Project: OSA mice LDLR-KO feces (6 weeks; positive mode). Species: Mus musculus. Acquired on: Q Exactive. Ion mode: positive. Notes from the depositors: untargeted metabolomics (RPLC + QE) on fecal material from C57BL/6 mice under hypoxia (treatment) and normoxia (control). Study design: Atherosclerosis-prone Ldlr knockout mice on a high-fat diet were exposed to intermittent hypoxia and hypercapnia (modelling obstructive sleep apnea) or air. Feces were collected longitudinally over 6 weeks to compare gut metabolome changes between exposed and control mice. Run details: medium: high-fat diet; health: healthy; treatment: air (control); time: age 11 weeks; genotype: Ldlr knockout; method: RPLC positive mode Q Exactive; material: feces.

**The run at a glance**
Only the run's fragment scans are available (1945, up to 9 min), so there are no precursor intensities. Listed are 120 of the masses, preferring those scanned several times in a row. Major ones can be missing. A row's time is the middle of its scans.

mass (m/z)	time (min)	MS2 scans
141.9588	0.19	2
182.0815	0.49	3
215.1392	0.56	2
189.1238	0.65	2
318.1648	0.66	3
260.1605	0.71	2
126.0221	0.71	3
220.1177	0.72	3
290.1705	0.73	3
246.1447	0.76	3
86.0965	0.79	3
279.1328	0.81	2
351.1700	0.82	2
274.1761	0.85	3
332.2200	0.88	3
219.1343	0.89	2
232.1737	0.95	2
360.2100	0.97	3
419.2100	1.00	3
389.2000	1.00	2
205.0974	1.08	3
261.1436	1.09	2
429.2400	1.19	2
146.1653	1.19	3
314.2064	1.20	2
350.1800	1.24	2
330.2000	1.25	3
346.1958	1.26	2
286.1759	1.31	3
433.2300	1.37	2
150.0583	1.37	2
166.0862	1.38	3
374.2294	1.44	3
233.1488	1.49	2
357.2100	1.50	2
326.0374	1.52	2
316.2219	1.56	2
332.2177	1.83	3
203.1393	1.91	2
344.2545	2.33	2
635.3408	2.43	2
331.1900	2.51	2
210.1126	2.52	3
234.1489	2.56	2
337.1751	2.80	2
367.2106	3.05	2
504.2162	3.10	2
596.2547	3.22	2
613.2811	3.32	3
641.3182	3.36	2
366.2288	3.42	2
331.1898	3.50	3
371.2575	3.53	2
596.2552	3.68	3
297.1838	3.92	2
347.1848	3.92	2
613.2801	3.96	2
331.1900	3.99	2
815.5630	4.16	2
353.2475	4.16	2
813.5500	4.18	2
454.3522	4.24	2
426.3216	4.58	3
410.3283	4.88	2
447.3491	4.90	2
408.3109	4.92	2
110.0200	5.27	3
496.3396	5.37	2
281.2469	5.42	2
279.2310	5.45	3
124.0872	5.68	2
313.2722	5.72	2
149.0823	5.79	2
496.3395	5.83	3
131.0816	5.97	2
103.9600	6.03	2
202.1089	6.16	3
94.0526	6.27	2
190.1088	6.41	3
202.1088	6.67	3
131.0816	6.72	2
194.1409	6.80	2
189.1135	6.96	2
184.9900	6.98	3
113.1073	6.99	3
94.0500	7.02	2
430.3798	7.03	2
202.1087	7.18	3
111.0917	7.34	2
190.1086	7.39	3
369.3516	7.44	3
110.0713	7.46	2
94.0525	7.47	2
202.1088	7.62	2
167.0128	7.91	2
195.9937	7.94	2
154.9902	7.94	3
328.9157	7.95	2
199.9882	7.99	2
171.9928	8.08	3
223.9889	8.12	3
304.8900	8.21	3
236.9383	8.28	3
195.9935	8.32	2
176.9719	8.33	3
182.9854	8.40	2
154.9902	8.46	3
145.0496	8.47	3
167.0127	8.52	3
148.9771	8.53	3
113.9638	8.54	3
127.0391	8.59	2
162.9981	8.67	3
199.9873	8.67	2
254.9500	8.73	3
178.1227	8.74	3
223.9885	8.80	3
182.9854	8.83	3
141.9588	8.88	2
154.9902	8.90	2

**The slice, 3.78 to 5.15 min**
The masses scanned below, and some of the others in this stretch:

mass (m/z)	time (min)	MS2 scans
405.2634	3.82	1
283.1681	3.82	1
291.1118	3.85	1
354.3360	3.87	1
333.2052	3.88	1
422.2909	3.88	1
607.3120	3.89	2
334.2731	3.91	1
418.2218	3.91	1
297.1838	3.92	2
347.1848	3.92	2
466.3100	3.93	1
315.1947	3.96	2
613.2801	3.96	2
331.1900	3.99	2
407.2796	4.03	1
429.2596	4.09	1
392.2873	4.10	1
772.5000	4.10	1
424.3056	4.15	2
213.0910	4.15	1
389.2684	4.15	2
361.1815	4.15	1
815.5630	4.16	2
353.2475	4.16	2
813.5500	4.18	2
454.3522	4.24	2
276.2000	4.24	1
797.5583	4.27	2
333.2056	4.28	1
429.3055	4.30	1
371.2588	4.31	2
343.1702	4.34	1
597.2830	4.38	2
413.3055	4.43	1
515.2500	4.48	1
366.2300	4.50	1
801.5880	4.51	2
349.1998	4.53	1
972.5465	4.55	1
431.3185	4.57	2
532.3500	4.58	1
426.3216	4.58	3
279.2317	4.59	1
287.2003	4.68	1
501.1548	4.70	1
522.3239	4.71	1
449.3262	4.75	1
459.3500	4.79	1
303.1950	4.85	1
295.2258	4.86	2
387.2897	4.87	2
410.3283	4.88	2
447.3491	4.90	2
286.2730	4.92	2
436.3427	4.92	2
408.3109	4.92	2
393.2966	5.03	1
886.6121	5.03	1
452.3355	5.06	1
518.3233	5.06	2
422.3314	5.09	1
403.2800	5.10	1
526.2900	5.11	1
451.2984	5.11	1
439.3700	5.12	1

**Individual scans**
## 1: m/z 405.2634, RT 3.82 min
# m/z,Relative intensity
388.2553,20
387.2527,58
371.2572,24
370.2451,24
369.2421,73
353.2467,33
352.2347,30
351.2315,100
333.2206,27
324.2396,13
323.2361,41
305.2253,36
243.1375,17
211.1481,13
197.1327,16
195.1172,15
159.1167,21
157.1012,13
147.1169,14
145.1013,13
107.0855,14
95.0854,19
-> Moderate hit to 3a-7,12-diketo-cholanic-acid, CC(CCC(=O)O)C1CCC2C3C(=O)CC4CC(O)CCC4(C)C3CC(=O)C12C; C24H36O5 as [M+H]+. The formula is firmer than the structure.
Fragment ions: 387.2527: C24H35O4+ (H2O lost); 369.2421: C24H33O3+ (2 H2O lost); 351.2315: C24H31O2+ (3 H2O lost); 323.2361: C23H31O+; 305.2253: C23H29+; 243.1375: C16H19O2+; 211.1481: C16H19+; 197.1327: C15H17+; 195.1172: C15H15+; 159.1167: C12H15+; 157.1012: C12H13+; 147.1169: C11H15+; 145.1013: C11H13+; 107.0855: C8H11+; 95.0854: C7H11+

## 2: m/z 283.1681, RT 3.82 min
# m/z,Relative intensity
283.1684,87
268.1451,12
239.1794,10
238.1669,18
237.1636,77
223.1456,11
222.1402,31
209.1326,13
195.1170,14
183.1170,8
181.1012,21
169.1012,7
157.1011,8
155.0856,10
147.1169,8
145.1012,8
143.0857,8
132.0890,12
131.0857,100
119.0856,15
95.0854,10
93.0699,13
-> C19H23O2+; most likely C19H22O2 as [M+H]+. No structure assigned.
Fragment ions: 283.1684: C19H23O2+ precursor; 268.1451: C18H20O2+•; 239.1794: C18H23+ (CO2 lost); 237.1636: C18H21+ (CH2O2 lost); 222.1402: C17H18+•; 209.1326: C16H17+ (C3H6O2 lost); 195.1170: C15H15+ (C4H8O2 lost); 183.1170: C14H15+; 181.1012: C14H13+; 169.1012: C13H13+; 157.1011: C12H13+; 155.0856: C12H11+; 147.1169: C11H15+; 145.1012: C11H13+; 143.0857: C11H11+; 131.0857: C10H11+; 119.0856: C9H11+; 95.0854: C7H11+; 93.0699: C7H9+

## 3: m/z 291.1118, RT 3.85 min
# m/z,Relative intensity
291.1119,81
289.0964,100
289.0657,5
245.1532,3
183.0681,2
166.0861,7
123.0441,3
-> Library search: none. Candidate ion formulas, none certain: C18H15N2O2+ 0.51. Top candidate: [M+H]+ of C18H14N2O2.

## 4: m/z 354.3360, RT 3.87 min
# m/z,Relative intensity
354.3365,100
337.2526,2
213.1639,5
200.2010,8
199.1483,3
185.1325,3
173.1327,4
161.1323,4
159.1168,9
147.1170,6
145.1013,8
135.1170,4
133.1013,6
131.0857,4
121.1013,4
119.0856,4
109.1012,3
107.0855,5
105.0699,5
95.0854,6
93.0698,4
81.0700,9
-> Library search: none. Candidate ion formulas, none certain: C22H44NO2+ 0.52. Top candidate: [M+H]+ of C22H43NO2. If C22H44NO2+: fragments: 200.2010 C12H26NO+, 173.1327 C13H17+, 161.1323 C12H17+, 159.1168 C12H15+, 147.1170 C11H15+, 145.1013 C11H13+, 135.1170 C10H15+, 133.1013 C10H13+, 131.0857 C10H11+, 121.1013 C9H13+, 119.0856 C9H11+, 109.1012 C8H13+, 107.0855 C8H11+, 105.0699 C8H9+, 95.0854 C7H11+, 93.0698 C7H9+, 81.0700 C6H9+.

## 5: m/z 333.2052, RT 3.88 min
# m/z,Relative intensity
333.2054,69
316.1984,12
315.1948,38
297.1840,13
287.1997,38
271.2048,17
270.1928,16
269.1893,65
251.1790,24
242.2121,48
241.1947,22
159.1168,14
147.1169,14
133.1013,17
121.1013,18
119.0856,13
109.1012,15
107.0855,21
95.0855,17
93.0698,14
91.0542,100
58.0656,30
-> C20H29O4+; most likely C20H28O4 as [M+H]+. No structure assigned.
Fragment ions: 333.2054: C20H29O4+ precursor; 315.1948: C20H27O3+ (H2O lost); 297.1840: C20H25O2+ (2 H2O lost); 287.1997: C19H27O2+ (CH2O2 lost); 271.2048: C19H27O+ (CH2O3 lost); 269.1893: C19H25O+ (CH2O2 + H2O lost); 251.1790: C19H23+; 241.1947: C18H25+ (C2H4O4 lost); 159.1168: C12H15+; 147.1169: C11H15+; 133.1013: C10H13+; 121.1013: C9H13+; 119.0856: C9H11+; 109.1012: C8H13+; 107.0855: C8H11+; 95.0855: C7H11+; 93.0698: C7H9+; 91.0542: C7H7+

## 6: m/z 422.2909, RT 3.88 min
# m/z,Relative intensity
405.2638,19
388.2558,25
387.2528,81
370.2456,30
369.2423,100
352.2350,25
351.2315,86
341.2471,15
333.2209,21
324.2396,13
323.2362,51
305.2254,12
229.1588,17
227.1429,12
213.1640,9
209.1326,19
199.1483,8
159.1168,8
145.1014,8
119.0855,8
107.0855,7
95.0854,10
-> Comes out with scan 1, and together they fit one molecule, C24H36O5, as [M+H]+ there and [M+NH4]+ here. [M+NH4]+ of C24H36O5; a weak lead is 3a-7,12-diketo-cholanic-acid, CC(CCC(=O)O)C1CCC2C3C(=O)CC4CC(O)CCC4(C)C3CC(=O)C12C or something close to it.
Fragment ions: 405.2638: C24H37O5+ (NH3 lost); 387.2528: C24H35O4+ (H2O + NH3 lost); 369.2423: C24H33O3+ (2 H2O + NH3 lost); 351.2315: C24H31O2+; 341.2471: C23H33O2+; 333.2209: C24H29O+; 323.2362: C23H31O+; 305.2254: C23H29+; 229.1588: C16H21O+; 227.1429: C16H19O+; 213.1640: C16H21+; 209.1326: C16H17+; 199.1483: C15H19+; 159.1168: C12H15+; 145.1014: C11H13+; 119.0855: C9H11+; 107.0855: C8H11+; 95.0854: C7H11+
Candidates for C24H36O5 [M+NH4]+, with the chance of each: 3a-7,12-diketo-cholanic-acid, CC(CCC(=O)O)C1CCC2C3C(=O)CC4CC(O)CCC4(C)C3CC(=O)C12C (34%); 3alpha-Hydroxy-1,7-dioxo-5beta-cholan-24-oic Acid, CC(CCC(=O)O)C1CCC2C3C(=O)CC4CC(O)CC(=O)C4(C)C3CCC12C (5%); CC(CCC(=O)O)C1CCC2C3CC(=O)C4CC(=O)CCC4(C)C3CC(O)C12C (3%); not listed (58%)

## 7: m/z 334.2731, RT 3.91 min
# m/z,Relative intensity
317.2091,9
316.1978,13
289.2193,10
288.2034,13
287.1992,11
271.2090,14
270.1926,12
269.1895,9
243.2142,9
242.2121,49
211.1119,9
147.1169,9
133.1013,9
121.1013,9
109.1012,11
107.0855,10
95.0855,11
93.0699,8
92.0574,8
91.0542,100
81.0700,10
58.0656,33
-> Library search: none. Candidate ion formulas, none certain: C21H36NO2+ 0.23. Low-mass fragments fit 147.1169 C11H15+, 133.1013 C10H13+, 121.1013 C9H13+, 109.1012 C8H13+, 107.0855 C8H11+, 95.0855 C7H11+, 93.0699 C7H9+, 91.0542 C7H7+, 81.0700 C6H9+, 58.0656 C3H8N+.

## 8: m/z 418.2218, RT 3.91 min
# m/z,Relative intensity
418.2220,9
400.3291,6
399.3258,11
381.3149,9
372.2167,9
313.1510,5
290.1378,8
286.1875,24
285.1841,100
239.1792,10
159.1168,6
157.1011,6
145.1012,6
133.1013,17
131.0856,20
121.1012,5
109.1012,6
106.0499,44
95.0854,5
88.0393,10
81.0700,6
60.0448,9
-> Tentative composition C23H32NO6+.
Fragment ions: 418.2220: C23H32NO6+ precursor; 372.2167: C22H30NO4+ (CH2O2 lost); 290.1378: C16H20NO4+; 285.1841: C19H25O2+; 239.1792: C18H23+; 159.1168: C12H15+; 157.1011: C12H13+; 145.1012: C11H13+; 133.1013: C10H13+; 131.0856: C10H11+; 121.1012: C9H13+; 109.1012: C8H13+; 106.0499: C3H8NO3+; 95.0854: C7H11+; 88.0393: C3H6NO2+; 81.0700: C6H9+; 60.0448: C2H6NO+

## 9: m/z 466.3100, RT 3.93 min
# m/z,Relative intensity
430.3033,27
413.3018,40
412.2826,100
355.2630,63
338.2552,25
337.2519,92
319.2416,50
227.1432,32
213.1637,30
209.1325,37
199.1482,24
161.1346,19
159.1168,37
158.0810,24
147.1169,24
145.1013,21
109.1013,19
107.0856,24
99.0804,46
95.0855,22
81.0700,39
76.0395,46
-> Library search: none. No confident formula. Low-mass fragments fit 159.1168 C12H15+, 147.1169 C11H15+, 145.1013 C11H13+, 109.1013 C8H13+, 107.0856 C8H11+, 95.0855 C7H11+, 81.0700 C6H9+, 76.0395 C2H6NO2+.

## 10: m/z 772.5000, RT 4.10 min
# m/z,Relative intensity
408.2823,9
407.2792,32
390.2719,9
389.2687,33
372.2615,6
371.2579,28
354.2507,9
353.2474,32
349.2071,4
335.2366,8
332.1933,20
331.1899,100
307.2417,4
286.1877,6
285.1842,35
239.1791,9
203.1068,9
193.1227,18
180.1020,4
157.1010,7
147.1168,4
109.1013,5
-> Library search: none. No confident formula. Low-mass fragments fit 157.1010 C12H13+, 109.1013 C8H13+.

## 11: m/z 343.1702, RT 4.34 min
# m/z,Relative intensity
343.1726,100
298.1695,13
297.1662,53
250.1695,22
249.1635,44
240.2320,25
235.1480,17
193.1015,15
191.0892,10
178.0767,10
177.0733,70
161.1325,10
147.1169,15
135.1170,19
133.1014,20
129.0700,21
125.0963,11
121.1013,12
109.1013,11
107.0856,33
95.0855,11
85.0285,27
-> Tentative composition C21H27O2S+.
Fragment ions: 343.1726: C21H27O2S+ precursor; 297.1662: C20H25S+ (CH2O2 lost); 249.1635: C19H21+ (C2H6O2S lost); 235.1480: C18H19+; 193.1015: C15H13+; 191.0892: C12H15S+; 177.0733: C11H13S+; 161.1325: C12H17+; 147.1169: C11H15+; 135.1170: C10H15+; 133.1014: C10H13+; 129.0700: C10H9+; 125.0963: C8H13O+; 121.1013: C9H13+; 109.1013: C8H13+; 107.0856: C8H11+; 95.0855: C7H11+; 85.0285: C4H5O2+

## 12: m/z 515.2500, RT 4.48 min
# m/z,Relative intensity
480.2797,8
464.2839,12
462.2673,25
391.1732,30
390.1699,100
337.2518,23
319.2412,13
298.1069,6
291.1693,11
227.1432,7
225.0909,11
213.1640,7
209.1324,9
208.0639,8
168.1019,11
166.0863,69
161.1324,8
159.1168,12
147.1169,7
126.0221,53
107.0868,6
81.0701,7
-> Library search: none. No confident formula. Low-mass fragments fit 161.1324 C12H17+, 159.1168 C12H15+, 147.1169 C11H15+, 107.0868 C8H11+, 81.0701 C6H9+.

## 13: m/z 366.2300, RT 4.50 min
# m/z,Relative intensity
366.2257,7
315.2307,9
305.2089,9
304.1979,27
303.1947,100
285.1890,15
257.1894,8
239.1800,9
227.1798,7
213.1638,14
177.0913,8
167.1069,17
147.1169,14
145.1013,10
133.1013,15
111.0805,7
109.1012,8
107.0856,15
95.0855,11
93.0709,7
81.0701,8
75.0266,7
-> Tentative composition C20H32NO5+.
Fragment ions: 366.2257: C20H32NO5+ precursor; 305.2089: C19H29O3+ (CH3NO2 lost); 303.1947: C19H27O3+ (CH5NO2 lost); 257.1894: C18H25O+; 239.1800: C18H23+; 227.1798: C17H23+; 213.1638: C16H21+; 177.0913: C11H13O2+; 167.1069: C10H15O2+; 147.1169: C11H15+; 145.1013: C11H13+; 133.1013: C10H13+; 111.0805: C7H11O+; 109.1012: C8H13+; 107.0856: C8H11+; 95.0855: C7H11+; 93.0709: C7H9+; 81.0701: C6H9+
Candidates for C20H28O5 [M+NH4]+, with the chance of each: Gibberellin A53, C=C1CC23CC1(O)CCC2C1(C)CCCC(C)(C(=O)O)C1C3C(=O)O (11%); Gibberellin A14, C=C1CC23CC1CCC2C1(C)CCC(O)C(C)(C(=O)O)C1C3C(=O)O (5%); not listed (84%)

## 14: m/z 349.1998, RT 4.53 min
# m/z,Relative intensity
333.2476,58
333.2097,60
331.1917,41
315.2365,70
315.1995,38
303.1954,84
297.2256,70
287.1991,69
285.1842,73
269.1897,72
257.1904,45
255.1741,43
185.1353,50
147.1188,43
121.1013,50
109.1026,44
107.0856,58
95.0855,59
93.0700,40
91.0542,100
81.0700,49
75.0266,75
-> C20H29O5+; most likely C20H28O5 as [M+H]+. No structure assigned.
Fragment ions: 331.1917: C20H27O4+ (H2O lost); 303.1954: C19H27O3+ (CH2O2 lost); 287.1991: C19H27O2+ (CH2O3 lost); 285.1842: C19H25O2+ (CH2O2 + H2O lost); 269.1897: C19H25O+ (CH4O4 lost); 257.1904: C18H25O+ (C2H4O4 lost); 255.1741: C18H23O+ (C2H6O4 lost); 121.1013: C9H13+; 107.0856: C8H11+; 95.0855: C7H11+; 93.0700: C7H9+; 91.0542: C7H7+; 81.0700: C6H9+

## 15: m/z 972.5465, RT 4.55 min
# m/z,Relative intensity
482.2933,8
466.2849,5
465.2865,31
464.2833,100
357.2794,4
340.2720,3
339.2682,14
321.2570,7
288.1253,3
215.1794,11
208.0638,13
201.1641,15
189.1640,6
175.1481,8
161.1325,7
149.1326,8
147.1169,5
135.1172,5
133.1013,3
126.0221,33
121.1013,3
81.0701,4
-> Tentative composition C52H82N3O10S2+. This ion alone may not settle the call.
Fragment ions: 339.2682: C24H35O+; 215.1794: C16H23+; 208.0638: C7H14NO4S+; 201.1641: C15H21+; 189.1640: C14H21+; 175.1481: C13H19+; 161.1325: C12H17+; 149.1326: C11H17+; 147.1169: C11H15+; 135.1172: C10H15+; 126.0221: C2H8NO3S+; 81.0701: C6H9+

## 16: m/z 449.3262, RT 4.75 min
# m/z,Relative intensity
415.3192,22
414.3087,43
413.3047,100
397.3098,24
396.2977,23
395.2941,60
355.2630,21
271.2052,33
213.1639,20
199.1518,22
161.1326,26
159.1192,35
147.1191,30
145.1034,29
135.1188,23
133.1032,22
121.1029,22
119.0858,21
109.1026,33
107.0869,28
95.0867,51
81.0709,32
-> Ion formula C27H45O5+; adduct and structure open. Likely class: Steroids and steroid derivatives. A better scan would help confirm this.
Fragment ions: 413.3047: C27H41O3+ (2 H2O lost); 395.2941: C27H39O2+ (3 H2O lost); 355.2630: C24H35O2+; 271.2052: C19H27O+; 213.1639: C16H21+; 161.1326: C12H17+; 119.0858: C9H11+; 95.0867: C7H11+; 81.0709: C6H9+

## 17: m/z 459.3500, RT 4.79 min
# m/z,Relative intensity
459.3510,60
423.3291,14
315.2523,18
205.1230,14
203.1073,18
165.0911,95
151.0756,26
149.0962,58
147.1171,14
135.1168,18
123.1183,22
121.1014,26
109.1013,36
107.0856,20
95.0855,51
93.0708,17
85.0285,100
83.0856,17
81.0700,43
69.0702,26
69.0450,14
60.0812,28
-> Tentative composition C29H47O4+.
Fragment ions: 459.3510: C29H47O4+ precursor; 423.3291: C29H43O2+ (2 H2O lost); 315.2523: C18H35O4+; 205.1230: C13H17O2+; 203.1073: C13H15O2+; 165.0911: C10H13O2+; 151.0756: C9H11O2+; 149.0962: C10H13O+; 147.1171: C11H15+; 135.1168: C10H15+; 121.1014: C9H13+; 109.1013: C8H13+; 107.0856: C8H11+; 95.0855: C7H11+; 93.0708: C7H9+; 85.0285: C4H5O2+; 83.0856: C6H11+; 81.0700: C6H9+; 69.0702: C5H9+

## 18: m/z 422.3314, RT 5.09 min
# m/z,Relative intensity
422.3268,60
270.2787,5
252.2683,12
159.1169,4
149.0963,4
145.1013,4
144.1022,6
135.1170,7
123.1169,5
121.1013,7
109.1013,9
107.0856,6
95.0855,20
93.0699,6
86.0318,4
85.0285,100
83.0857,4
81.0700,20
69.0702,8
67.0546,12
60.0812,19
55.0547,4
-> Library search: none. No confident formula. Low-mass fragments fit 135.1170 C10H15+, 121.1013 C9H13+, 109.1013 C8H13+, 107.0856 C8H11+, 95.0855 C7H11+, 93.0699 C7H9+, 85.0285 C4H5O2+, 81.0700 C6H9+, 69.0702 C5H9+, 67.0546 C5H7+, 60.0812 C3H10N+.

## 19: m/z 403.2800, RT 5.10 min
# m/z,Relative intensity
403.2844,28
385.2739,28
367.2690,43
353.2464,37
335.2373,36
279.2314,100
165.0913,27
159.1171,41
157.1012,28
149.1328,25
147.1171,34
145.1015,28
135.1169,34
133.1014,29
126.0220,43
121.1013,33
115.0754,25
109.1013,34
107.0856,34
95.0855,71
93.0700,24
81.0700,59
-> [M+H]+ of C25H38O4; a weak lead is Methyl 3,6-dioxo-5beta-cholan-24-oate, COC(=O)CCC(C)C1CCC2C3CC(=O)C4CC(=O)CCC4(C)C3CCC12C or something close to it. Likely class: Steroids and steroid derivatives.
Fragment ions: 403.2844: C25H39O4+ precursor; 385.2739: C25H37O3+ (H2O lost); 353.2464: C24H33O2+; 335.2373: C24H31O+; 279.2314: C18H31O2+; 165.0913: C10H13O2+; 159.1171: C12H15+; 157.1012: C12H13+; 149.1328: C11H17+; 147.1171: C11H15+; 145.1015: C11H13+; 135.1169: C10H15+; 133.1014: C10H13+; 121.1013: C9H13+; 115.0754: C6H11O2+; 109.1013: C8H13+; 107.0856: C8H11+; 95.0855: C7H11+; 93.0700: C7H9+; 81.0700: C6H9+
Candidates for C25H38O4 [M+H]+, with the chance of each: Methyl 3,6-dioxo-5beta-cholan-24-oate, COC(=O)CCC(C)C1CCC2C3CC(=O)C4CC(=O)CCC4(C)C3CCC12C (14%); 5beta-Cholanic acid 3,7-dione methyl ester, COC(=O)CCC(C)C1CCC2C3C(=O)CC4CC(=O)CCC4(C)C3CCC12C (9%); COC(=O)CCC(C)C1CCC2C3CCC4CC(=O)C5OC5C4(C)C3CCC12C (6%); COC(=O)CCC(C)C1CCC2C3C(=O)CC4C5OC5CCC4(C)C3CCC12C (4%); not listed (67%)

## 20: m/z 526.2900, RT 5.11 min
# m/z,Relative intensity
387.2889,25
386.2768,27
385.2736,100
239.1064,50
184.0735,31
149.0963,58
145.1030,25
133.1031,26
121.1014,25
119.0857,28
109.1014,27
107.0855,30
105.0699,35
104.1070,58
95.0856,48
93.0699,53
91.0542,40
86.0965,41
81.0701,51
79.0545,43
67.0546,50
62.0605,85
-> Tentative composition C27H45NO7P+.
Fragment ions: 387.2889: C25H39O3+; 385.2736: C25H37O3+; 239.1064: C16H15O2+; 184.0735: C5H15NO4P+; 149.0963: C10H13O+; 121.1014: C9H13+; 119.0857: C9H11+; 109.1014: C8H13+; 107.0855: C8H11+; 105.0699: C8H9+; 104.1070: C5H14NO+; 95.0856: C7H11+; 93.0699: C7H9+; 91.0542: C7H7+; 86.0965: C5H12N+; 81.0701: C6H9+; 79.0545: C6H7+; 67.0546: C5H7+; 62.0605: C2H8NO+

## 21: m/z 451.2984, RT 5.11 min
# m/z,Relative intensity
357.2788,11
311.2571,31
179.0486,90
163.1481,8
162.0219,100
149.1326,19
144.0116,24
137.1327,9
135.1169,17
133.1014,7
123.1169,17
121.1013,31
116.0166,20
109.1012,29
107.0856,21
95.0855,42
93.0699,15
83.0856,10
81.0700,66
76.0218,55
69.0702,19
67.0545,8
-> C25H43N2O3S+; most likely C25H42N2O3S as [M+H]+. No structure assigned.
Fragment ions: 357.2788: C24H37O2+ (CH6N2OS lost); 311.2571: C19H35O3+; 163.1481: C12H19+; 162.0219: C5H8NO3S+; 149.1326: C11H17+; 144.0116: C5H6NO2S+; 137.1327: C10H17+; 135.1169: C10H15+; 133.1014: C10H13+; 123.1169: C9H15+; 121.1013: C9H13+; 116.0166: C4H6NOS+; 109.1012: C8H13+; 107.0856: C8H11+; 95.0855: C7H11+; 93.0699: C7H9+; 83.0856: C6H11+; 81.0700: C6H9+; 76.0218: C2H6NS+; 69.0702: C5H9+; 67.0545: C5H7+
Candidates for C25H42N2O3S [M+H]+, with the chance of each: S-[(2E,6E,10E)-geranylgeranyl]-cysteinylglycine, CC(C)=CCCC(C)=CCCC(C)=CCCC(C)=CCSCC(N)C(=O)NCC(=O)O (47%); not listed (53%)

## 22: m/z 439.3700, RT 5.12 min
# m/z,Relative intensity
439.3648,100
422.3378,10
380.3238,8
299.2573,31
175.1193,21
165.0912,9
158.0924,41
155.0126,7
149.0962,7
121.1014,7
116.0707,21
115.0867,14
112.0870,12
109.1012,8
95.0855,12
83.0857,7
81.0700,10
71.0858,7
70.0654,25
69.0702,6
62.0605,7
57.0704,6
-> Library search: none. No confident formula. Low-mass fragments fit 121.1014 C9H13+, 116.0707 C5H10NO2+, 115.0867 C5H11N2O+, 109.1012 C8H13+, 95.0855 C7H11+, 83.0857 C6H11+, 81.0700 C6H9+, 71.0858 C5H11+, 70.0654 C4H8N+, 69.0702 C5H9+, 62.0605 C2H8NO+, 57.0704 C4H9+.

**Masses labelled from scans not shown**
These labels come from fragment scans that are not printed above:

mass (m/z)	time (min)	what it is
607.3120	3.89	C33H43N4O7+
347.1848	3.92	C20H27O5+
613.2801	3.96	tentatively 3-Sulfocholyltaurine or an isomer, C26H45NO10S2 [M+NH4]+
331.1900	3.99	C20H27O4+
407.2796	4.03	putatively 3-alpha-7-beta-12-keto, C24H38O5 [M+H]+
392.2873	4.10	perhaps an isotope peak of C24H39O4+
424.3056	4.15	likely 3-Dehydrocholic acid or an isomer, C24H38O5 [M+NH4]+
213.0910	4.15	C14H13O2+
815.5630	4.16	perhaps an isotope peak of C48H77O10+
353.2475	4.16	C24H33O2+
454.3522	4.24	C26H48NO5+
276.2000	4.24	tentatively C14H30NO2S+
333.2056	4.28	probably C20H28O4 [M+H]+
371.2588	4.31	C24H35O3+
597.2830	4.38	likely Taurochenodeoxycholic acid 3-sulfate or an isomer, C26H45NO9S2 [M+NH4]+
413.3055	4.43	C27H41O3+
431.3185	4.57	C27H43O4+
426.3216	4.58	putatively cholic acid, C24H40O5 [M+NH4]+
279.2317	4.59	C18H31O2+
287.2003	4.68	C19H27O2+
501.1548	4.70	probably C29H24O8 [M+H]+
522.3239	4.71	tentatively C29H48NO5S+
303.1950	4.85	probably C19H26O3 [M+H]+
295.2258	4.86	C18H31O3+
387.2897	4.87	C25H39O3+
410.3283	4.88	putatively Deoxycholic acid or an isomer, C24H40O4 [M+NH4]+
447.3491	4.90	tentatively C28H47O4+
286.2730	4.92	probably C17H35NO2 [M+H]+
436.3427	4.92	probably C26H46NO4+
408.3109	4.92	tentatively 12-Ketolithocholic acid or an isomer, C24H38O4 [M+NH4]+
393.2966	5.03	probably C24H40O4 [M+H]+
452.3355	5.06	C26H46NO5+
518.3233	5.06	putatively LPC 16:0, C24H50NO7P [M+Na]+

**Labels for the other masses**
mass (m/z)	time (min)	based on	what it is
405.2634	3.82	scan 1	tentatively 3a-7,12-diketo-cholanic-acid or an isomer, C24H36O5 [M+H]+
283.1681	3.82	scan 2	probably C19H22O2 [M+H]+
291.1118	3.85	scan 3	unknown
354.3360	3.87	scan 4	unknown
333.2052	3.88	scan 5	probably C20H28O4 [M+H]+
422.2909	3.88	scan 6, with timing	probably [M+NH4]+ of the molecule that gives 405.2634 (tentatively 3a-7,12-diketo-cholanic-acid or an isomer)
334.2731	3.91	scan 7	unknown
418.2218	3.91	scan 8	tentatively C23H32NO6+
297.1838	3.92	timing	probably [M+H-2H2O]+ of the molecule that gives 333.2052 (C20H28O4)
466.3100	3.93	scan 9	unknown
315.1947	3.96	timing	probably [M+H-H2O]+ of the molecule that gives 333.2052 (C20H28O4)
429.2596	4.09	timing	probably [M+Na]+ of the molecule that gives 407.2796 (putatively 3-alpha-7-beta-12-keto)
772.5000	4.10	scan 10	unknown
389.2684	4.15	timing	probably [M+H-H2O]+ of the molecule that gives 424.3056 (likely 3-Dehydrocholic acid or an isomer)
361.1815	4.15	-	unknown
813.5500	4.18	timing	probably [2M+H]+ of the molecule that gives 424.3056 (likely 3-Dehydrocholic acid or an isomer)
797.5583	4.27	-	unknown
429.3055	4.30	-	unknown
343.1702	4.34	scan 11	tentatively C21H27O2S+
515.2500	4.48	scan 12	unknown
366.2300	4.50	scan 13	tentatively C20H32NO5+
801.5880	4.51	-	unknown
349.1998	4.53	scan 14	probably C20H28O5 [M+H]+
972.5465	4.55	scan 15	tentatively C52H82N3O10S2+
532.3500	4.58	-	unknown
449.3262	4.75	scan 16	probably C27H45O5+
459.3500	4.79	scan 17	tentatively C29H47O4+
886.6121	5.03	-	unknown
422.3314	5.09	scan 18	unknown
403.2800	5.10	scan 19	tentatively Methyl 3,6-dioxo-5beta-cholan-24-oate or an isomer, C25H38O4 [M+H]+
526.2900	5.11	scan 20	tentatively C27H45NO7P+
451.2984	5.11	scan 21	probably C25H42N2O3S [M+H]+
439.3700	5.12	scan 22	unknown

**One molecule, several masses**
- At 3.82 min, 2 masses probably come from one molecule, tentatively 3a-7,12-diketo-cholanic-acid or an isomer (C24H36O5): 405.2634 [M+H]+ and 422.2909 [M+NH4]+.
- At 3.88 min, 3 masses probably come from one molecule, C20H28O4: 333.2052 [M+H]+, 315.1947 [M+H-H2O]+ and 297.1838 [M+H-2H2O]+.
- At 4.03 min, 2 masses probably come from one molecule, putatively 3-alpha-7-beta-12-keto (C24H38O5): 407.2796 [M+H]+ and 429.2596 [M+Na]+.
- At 4.15 min, 3 masses probably come from one molecule, likely 3-Dehydrocholic acid or an isomer (C24H38O5): 424.3056 [M+NH4]+, 389.2684 [M+H-H2O]+ and 813.5500 [2M+H]+.